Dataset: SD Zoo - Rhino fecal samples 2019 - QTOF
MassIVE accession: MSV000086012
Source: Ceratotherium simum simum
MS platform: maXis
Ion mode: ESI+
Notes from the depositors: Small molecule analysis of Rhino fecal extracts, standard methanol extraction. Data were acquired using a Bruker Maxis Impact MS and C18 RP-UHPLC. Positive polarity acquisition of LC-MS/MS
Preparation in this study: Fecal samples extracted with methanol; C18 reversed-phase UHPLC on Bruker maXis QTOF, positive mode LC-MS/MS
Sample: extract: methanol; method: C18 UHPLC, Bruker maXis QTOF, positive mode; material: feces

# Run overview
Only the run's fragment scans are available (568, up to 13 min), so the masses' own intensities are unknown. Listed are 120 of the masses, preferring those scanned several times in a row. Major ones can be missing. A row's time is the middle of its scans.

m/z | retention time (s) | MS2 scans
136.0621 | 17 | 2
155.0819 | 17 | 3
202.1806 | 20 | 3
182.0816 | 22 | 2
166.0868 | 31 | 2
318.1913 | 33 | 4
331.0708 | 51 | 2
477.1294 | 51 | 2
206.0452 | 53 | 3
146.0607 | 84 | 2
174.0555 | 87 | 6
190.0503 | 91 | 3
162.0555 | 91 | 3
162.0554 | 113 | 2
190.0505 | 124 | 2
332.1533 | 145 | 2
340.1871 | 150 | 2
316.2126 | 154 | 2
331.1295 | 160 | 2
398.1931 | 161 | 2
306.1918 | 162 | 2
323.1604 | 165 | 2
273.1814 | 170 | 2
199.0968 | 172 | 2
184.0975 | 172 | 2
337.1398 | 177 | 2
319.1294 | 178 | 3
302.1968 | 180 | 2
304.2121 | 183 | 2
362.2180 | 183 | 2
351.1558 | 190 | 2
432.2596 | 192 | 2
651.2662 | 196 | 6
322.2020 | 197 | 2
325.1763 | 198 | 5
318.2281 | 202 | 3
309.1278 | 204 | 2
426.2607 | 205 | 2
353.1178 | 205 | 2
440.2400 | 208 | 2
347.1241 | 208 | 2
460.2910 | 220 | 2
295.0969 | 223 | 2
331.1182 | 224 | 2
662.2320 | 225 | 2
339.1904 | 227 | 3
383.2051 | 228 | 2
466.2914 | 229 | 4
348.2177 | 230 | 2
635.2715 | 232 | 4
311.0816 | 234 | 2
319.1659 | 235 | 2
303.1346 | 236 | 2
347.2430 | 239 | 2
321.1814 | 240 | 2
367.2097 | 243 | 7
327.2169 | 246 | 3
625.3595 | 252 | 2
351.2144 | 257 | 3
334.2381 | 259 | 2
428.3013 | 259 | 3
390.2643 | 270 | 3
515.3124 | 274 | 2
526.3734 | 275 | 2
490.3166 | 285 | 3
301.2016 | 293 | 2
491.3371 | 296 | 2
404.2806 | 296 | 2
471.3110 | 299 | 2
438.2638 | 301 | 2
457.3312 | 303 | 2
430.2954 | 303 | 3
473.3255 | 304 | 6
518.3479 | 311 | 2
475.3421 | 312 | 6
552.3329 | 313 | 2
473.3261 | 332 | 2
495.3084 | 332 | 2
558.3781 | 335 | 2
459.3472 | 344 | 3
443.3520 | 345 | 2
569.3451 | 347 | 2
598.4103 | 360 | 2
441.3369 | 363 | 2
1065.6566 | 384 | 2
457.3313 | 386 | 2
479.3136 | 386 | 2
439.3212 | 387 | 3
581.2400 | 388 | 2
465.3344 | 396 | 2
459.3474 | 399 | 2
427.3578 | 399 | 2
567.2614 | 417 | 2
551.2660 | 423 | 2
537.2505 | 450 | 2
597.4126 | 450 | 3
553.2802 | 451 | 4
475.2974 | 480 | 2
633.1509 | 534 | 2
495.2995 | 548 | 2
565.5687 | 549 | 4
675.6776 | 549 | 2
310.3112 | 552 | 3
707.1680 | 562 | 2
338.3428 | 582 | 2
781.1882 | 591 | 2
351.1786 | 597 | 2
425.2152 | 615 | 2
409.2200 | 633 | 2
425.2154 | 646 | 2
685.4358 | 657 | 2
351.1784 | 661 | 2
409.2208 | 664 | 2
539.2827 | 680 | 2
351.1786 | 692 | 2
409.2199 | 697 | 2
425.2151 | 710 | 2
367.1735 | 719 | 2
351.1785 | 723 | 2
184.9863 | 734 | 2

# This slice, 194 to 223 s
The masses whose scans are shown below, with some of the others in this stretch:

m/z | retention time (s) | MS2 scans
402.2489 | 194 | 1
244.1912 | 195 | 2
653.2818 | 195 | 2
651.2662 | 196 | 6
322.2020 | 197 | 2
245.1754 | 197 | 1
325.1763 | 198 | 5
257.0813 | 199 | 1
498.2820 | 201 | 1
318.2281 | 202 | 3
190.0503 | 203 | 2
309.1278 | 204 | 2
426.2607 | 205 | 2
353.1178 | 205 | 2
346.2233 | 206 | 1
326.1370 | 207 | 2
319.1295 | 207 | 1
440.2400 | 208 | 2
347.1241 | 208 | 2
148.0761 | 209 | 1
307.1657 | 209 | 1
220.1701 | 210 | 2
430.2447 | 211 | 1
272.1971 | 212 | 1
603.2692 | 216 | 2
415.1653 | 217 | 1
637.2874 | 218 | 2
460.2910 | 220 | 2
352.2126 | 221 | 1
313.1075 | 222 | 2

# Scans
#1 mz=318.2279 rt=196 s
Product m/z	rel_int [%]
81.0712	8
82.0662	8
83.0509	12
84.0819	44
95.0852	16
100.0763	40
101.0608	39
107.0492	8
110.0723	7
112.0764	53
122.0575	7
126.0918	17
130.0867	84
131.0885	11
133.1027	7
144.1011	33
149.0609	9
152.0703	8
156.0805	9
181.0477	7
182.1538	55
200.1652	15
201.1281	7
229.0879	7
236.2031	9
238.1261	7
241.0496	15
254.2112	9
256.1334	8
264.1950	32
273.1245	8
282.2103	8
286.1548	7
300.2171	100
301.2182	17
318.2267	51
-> Precursor loses H2O to 300.2171. Fragments with one fitting formula: 130.0867 C6H12NO2+, 126.0918 C7H12NO+, 112.0764 C6H10NO+, 101.0608 C5H9O2+, 100.0763 C5H10NO+, 95.0852 C7H11+, 84.0819 C5H10N+. Commonly read as 84.0819 (lysine or pipecolate immonium), though other structures fit. Formula: undetermined. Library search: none.

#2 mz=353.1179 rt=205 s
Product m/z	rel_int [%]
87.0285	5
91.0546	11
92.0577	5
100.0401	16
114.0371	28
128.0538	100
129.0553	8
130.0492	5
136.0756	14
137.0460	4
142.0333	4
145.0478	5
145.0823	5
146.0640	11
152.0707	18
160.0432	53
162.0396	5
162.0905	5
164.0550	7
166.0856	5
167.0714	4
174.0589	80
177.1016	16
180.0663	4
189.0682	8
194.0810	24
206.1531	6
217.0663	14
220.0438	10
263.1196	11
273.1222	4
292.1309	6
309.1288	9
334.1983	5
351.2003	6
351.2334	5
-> [M+H]+ of C16H20N2O5S; best candidate, uncertain: Benzylpenicilloic acid, CC1(C)SC(C(NC(=O)Cc2ccccc2)C(=O)O)NC1C(=O)O. Likely class: Carboxylic acids and derivatives.
Ranked candidates for C16H20N2O5S [M+H]+: Benzylpenicilloic acid, CC1(C)SC(C(NC(=O)Cc2ccccc2)C(=O)O)NC1C(=O)O, p=0.66 | CC1(C)C(C(=O)O)N2C(=O)C(NC(=O)Cc3ccccc3)C2[SH]1O, p=0.07 | none of these, p=0.27
Annotated peaks: 91.0546 C7H7+ | 100.0401 C4H6NO2+ | 114.0371 C5H8NS+ | 128.0538 C6H10NS+ | 136.0756 C8H10NO+ | 137.0460 C4H9O5+ | 142.0333 C6H8NOS+ | 146.0640 C6H12NOS+ | 152.0707 C8H10NO2+ | 160.0432 C6H10NO2S+ | 162.0396 C5H8NO5+ | 164.0550 C5H10NO5+ | 167.0714 C9H11O3+ | 174.0589 C7H12NO2S+ | 180.0663 C9H10NO3+ | 194.0810 C10H12NO3+ | 220.0438 C11H10NO2S+ | 309.1288 C15H21N2O3S+ loss of CO2

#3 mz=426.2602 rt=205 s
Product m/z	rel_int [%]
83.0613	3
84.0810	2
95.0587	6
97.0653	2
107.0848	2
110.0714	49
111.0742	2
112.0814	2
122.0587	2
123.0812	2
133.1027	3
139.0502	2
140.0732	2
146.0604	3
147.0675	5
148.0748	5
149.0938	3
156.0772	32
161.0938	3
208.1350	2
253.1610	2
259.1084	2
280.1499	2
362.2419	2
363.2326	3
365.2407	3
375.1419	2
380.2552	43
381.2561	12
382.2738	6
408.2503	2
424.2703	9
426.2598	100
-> Precursor loses CH2O2 to 380.2552. Fragments with one fitting formula: 156.0772 C6H10N3O2+, 110.0714 C5H8N3+, 83.0613 C4H7N2+. Commonly read as 110.0714 (histidine immonium), though other structures fit. Formula: undetermined. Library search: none.

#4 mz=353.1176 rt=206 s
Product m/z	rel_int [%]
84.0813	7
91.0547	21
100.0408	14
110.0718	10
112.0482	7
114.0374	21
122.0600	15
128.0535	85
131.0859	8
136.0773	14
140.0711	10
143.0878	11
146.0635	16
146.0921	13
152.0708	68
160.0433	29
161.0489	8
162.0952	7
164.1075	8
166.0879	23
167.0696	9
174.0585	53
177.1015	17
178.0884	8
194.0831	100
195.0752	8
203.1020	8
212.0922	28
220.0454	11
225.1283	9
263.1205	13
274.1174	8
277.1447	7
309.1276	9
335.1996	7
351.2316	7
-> Best ion formula, uncertain: C16H21N2O5S+.
Ranked candidates for C16H20N2O5S [M+H]+: Benzylpenicilloic acid, CC1(C)SC(C(NC(=O)Cc2ccccc2)C(=O)O)NC1C(=O)O, p=0.38 | CC1(C)SC(C(C=O)NC(=O)COc2ccccc2)NC1C(=O)O, p=0.03 | none of these, p=0.59
Annotated peaks: 84.0813 C5H10N+ | 91.0547 C7H7+ | 114.0374 C5H8NS+ | 122.0600 C7H8NO+ | 128.0535 C6H10NS+ | 131.0859 C10H11+ | 140.0711 C7H10NO2+ | 146.0635 C6H12NOS+ | 152.0708 C8H10NO2+ | 160.0433 C6H10NO2S+ | 162.0952 C7H16NOS+ | 164.1075 C10H14NO+ | 174.0585 C7H12NO2S+ | 212.0922 C10H14NO4+ | 277.1447 C16H21O4+ loss of N2OS | 309.1276 C15H21N2O3S+ loss of CO2

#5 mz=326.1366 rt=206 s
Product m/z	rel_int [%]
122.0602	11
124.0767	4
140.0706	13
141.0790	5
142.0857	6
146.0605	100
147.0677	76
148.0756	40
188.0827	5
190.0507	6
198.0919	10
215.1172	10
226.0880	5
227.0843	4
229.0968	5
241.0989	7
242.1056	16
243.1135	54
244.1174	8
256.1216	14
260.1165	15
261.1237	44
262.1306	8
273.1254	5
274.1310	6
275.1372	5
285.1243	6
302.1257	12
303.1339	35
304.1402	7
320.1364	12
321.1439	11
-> Formula: undetermined. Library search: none.

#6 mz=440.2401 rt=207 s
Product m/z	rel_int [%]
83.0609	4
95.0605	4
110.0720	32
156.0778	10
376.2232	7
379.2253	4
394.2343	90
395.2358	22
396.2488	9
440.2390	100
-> Likely formula C21H33N3O7 ([M+H]+, ion C21H34N3O7+).
Annotated peaks: 83.0609 C4H7N2+ | 95.0605 C5H7N2+ | 110.0720 C5H8N3+ | 156.0778 C6H10N3O2+ | 376.2232 C20H30N3O4+ loss of CH2O2 + H2O | 379.2253 C20H31N2O5+ loss of CH3NO2 | 394.2343 C20H32N3O5+ loss of CH2O2 | 440.2390 precursor

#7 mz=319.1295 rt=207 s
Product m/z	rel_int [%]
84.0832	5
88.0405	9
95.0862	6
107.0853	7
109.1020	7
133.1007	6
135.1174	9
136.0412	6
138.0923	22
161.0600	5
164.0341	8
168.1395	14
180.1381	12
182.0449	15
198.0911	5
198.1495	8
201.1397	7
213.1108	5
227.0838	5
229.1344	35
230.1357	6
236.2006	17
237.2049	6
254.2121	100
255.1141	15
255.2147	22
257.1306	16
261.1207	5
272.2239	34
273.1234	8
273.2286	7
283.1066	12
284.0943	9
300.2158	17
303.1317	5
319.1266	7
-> Precursor loses CH2O2 + H2O to 255.1141. Fragments with one fitting formula: 168.1395 C10H18NO+, 138.0923 C8H12NO+, 135.1174 C10H15+, 109.1020 C8H13+, 107.0853 C8H11+, 95.0862 C7H11+. Formula: undetermined. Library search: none.

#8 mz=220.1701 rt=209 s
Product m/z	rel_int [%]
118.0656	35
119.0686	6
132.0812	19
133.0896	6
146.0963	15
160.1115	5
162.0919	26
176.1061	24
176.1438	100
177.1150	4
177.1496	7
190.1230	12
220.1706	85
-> Likely formula C14H21NO ([M+H]+, ion C14H22NO+).
Ranked candidates for C14H21NO [M+H]+: 4-(4-butylphenyl)morpholine, CCCCc1ccc(N2CCOCC2)cc1, p=0.14 | 4-[4-(2-methylpropyl)phenyl]morpholine, CC(C)Cc1ccc(N2CCOCC2)cc1, p=0.05 | 4-[3-(2-methylpropyl)phenyl]morpholine, CC(C)Cc1cccc(N2CCOCC2)c1, p=0.04 | none of these, p=0.77
Annotated peaks: 118.0656 C8H8N+ | 132.0812 C9H10N+ loss of C5H12O | 146.0963 C10H12N+ loss of C4H10O | 162.0919 C10H12NO+ loss of C4H10 | 176.1438 C12H18N+ loss of C2H4O | 190.1230 C12H16NO+ loss of C2H6 | 220.1706 precursor

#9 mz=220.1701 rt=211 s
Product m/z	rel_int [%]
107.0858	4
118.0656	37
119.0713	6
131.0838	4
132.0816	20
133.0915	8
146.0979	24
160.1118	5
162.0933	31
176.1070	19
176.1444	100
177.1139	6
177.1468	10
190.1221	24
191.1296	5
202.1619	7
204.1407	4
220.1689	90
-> Fragments with one fitting formula: 132.0816 C9H10N+, 118.0656 C8H8N+. Formula: undetermined. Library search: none.

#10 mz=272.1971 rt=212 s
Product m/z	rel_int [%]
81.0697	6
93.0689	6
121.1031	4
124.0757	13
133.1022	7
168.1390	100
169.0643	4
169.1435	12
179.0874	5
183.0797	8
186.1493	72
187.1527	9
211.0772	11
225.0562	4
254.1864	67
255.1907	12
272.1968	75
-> Precursor loses H2O to 254.1864. Formula candidates: C13H26N3O3+ 0.90. If right, neutral C13H25N3O3, [M+H]+. Assuming C13H26N3O3+: fragment formulas: 254.1864 C13H24N3O2+, 186.1493 C10H20NO2+, 168.1390 C10H18NO+, 133.1022 C10H13+, 124.0757 C7H10NO+, 81.0697 C6H9+. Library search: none.

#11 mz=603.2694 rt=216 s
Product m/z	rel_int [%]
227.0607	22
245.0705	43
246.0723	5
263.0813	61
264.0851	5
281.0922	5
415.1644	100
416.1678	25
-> Formula candidates: C32H40N2NaO8+ 0.34. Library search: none.

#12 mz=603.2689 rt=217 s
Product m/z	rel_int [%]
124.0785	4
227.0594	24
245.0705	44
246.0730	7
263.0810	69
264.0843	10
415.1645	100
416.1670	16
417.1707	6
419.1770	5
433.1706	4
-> Formula candidates: C32H40N2NaO8+ 0.12. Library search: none.

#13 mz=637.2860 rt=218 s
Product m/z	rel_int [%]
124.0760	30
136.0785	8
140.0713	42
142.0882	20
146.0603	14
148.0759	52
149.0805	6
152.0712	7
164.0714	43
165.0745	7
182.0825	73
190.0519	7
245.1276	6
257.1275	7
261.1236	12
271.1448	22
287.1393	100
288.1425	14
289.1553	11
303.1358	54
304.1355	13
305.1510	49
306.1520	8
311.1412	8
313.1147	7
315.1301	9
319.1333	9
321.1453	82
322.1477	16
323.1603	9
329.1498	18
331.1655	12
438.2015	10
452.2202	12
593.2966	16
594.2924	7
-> Precursor loses CO2 to 593.2966. Fragments with one fitting formula: 152.0712 C8H10NO2+, 140.0713 C7H10NO2+. Formula: undetermined. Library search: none.

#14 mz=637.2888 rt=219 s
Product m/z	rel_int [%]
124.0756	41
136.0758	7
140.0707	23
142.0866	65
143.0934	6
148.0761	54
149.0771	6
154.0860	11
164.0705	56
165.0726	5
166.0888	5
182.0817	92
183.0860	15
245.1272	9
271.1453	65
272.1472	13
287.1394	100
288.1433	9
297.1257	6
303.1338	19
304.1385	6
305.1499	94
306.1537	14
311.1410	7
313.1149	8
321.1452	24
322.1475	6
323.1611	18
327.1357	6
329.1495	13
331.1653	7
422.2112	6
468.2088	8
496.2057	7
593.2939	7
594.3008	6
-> Best ion formula, uncertain: C33H41N4O9+. A better scan would help confirm this.
Annotated peaks: 124.0756 C7H10NO+ | 136.0758 C8H10NO+ | 140.0707 C7H10NO2+ | 142.0866 C7H12NO2+ | 143.0934 C5H11N4O+ | 148.0761 C9H10NO+ | 154.0860 C8H12NO2+ | 164.0705 C9H10NO2+ | 182.0817 C9H12NO3+ | 271.1453 C16H19N2O2+ | 287.1394 C16H19N2O3+ | 297.1257 C17H17N2O3+ | 303.1338 C16H19N2O4+ | 305.1499 C16H21N2O4+ | 311.1410 C18H19N2O3+ | 313.1149 C12H17N4O6+ | 321.1452 C16H21N2O5+ | 323.1611 C16H23N2O5+ | 327.1357 C18H19N2O4+ | 329.1495 C18H21N2O4+ | 331.1653 C18H23N2O4+

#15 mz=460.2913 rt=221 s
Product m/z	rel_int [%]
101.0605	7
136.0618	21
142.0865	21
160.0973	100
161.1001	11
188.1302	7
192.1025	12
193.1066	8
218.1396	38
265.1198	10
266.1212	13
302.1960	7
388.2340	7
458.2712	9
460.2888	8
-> Fragments with one fitting formula: 160.0973 C7H14NO3+, 101.0605 C5H9O2+. Formula: undetermined. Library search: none.

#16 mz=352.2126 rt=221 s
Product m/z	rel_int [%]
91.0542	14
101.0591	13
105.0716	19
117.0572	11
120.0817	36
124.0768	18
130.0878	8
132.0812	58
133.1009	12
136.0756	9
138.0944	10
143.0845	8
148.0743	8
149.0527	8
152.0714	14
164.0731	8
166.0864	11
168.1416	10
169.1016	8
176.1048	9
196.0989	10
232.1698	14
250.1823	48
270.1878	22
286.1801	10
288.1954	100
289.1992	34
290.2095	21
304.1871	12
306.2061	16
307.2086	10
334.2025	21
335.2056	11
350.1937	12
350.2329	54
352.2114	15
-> Ion formula C19H30NO5+; adduct and structure open.
Annotated peaks: 91.0542 C7H7+ | 101.0591 C5H9O2+ | 117.0572 C8H7N+• | 120.0817 C8H10N+ | 124.0768 C7H10NO+ | 132.0812 C9H10N+ | 133.1009 C10H13+ | 136.0756 C8H10NO+ | 152.0714 C8H10NO2+ | 166.0864 C9H12NO2+ | 169.1016 C13H13+ | 232.1698 C15H22NO+ | 250.1823 C15H24NO2+ | 286.1801 C18H24NO2+ | 334.2025 C19H28NO4+ loss of H2O | 352.2114 precursor

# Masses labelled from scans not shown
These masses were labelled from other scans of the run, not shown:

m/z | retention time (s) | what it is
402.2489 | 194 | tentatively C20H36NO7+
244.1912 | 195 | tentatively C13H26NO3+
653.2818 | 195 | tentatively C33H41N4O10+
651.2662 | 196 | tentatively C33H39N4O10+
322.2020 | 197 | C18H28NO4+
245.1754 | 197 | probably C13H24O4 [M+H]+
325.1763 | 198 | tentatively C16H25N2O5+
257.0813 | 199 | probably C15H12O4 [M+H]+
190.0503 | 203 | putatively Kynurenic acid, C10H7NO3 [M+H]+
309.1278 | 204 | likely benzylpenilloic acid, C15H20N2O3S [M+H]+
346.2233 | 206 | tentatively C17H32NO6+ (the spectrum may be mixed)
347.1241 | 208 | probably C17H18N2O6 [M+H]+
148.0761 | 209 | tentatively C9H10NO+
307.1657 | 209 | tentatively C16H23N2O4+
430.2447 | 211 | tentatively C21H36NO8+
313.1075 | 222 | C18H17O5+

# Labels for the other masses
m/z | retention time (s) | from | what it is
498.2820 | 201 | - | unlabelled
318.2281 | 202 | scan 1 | unlabelled
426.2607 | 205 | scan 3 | unlabelled
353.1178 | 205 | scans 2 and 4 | tentatively Benzylpenicilloic acid, C16H20N2O5S [M+H]+
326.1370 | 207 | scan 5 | unlabelled
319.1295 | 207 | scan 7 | unlabelled
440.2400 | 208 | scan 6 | probably C21H33N3O7 [M+H]+
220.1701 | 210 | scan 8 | probably C14H21NO [M+H]+
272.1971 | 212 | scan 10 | unlabelled
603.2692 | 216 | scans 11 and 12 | unlabelled
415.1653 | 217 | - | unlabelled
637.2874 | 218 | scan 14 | tentatively C33H41N4O9+
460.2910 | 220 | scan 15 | unlabelled
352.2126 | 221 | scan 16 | C19H30NO5+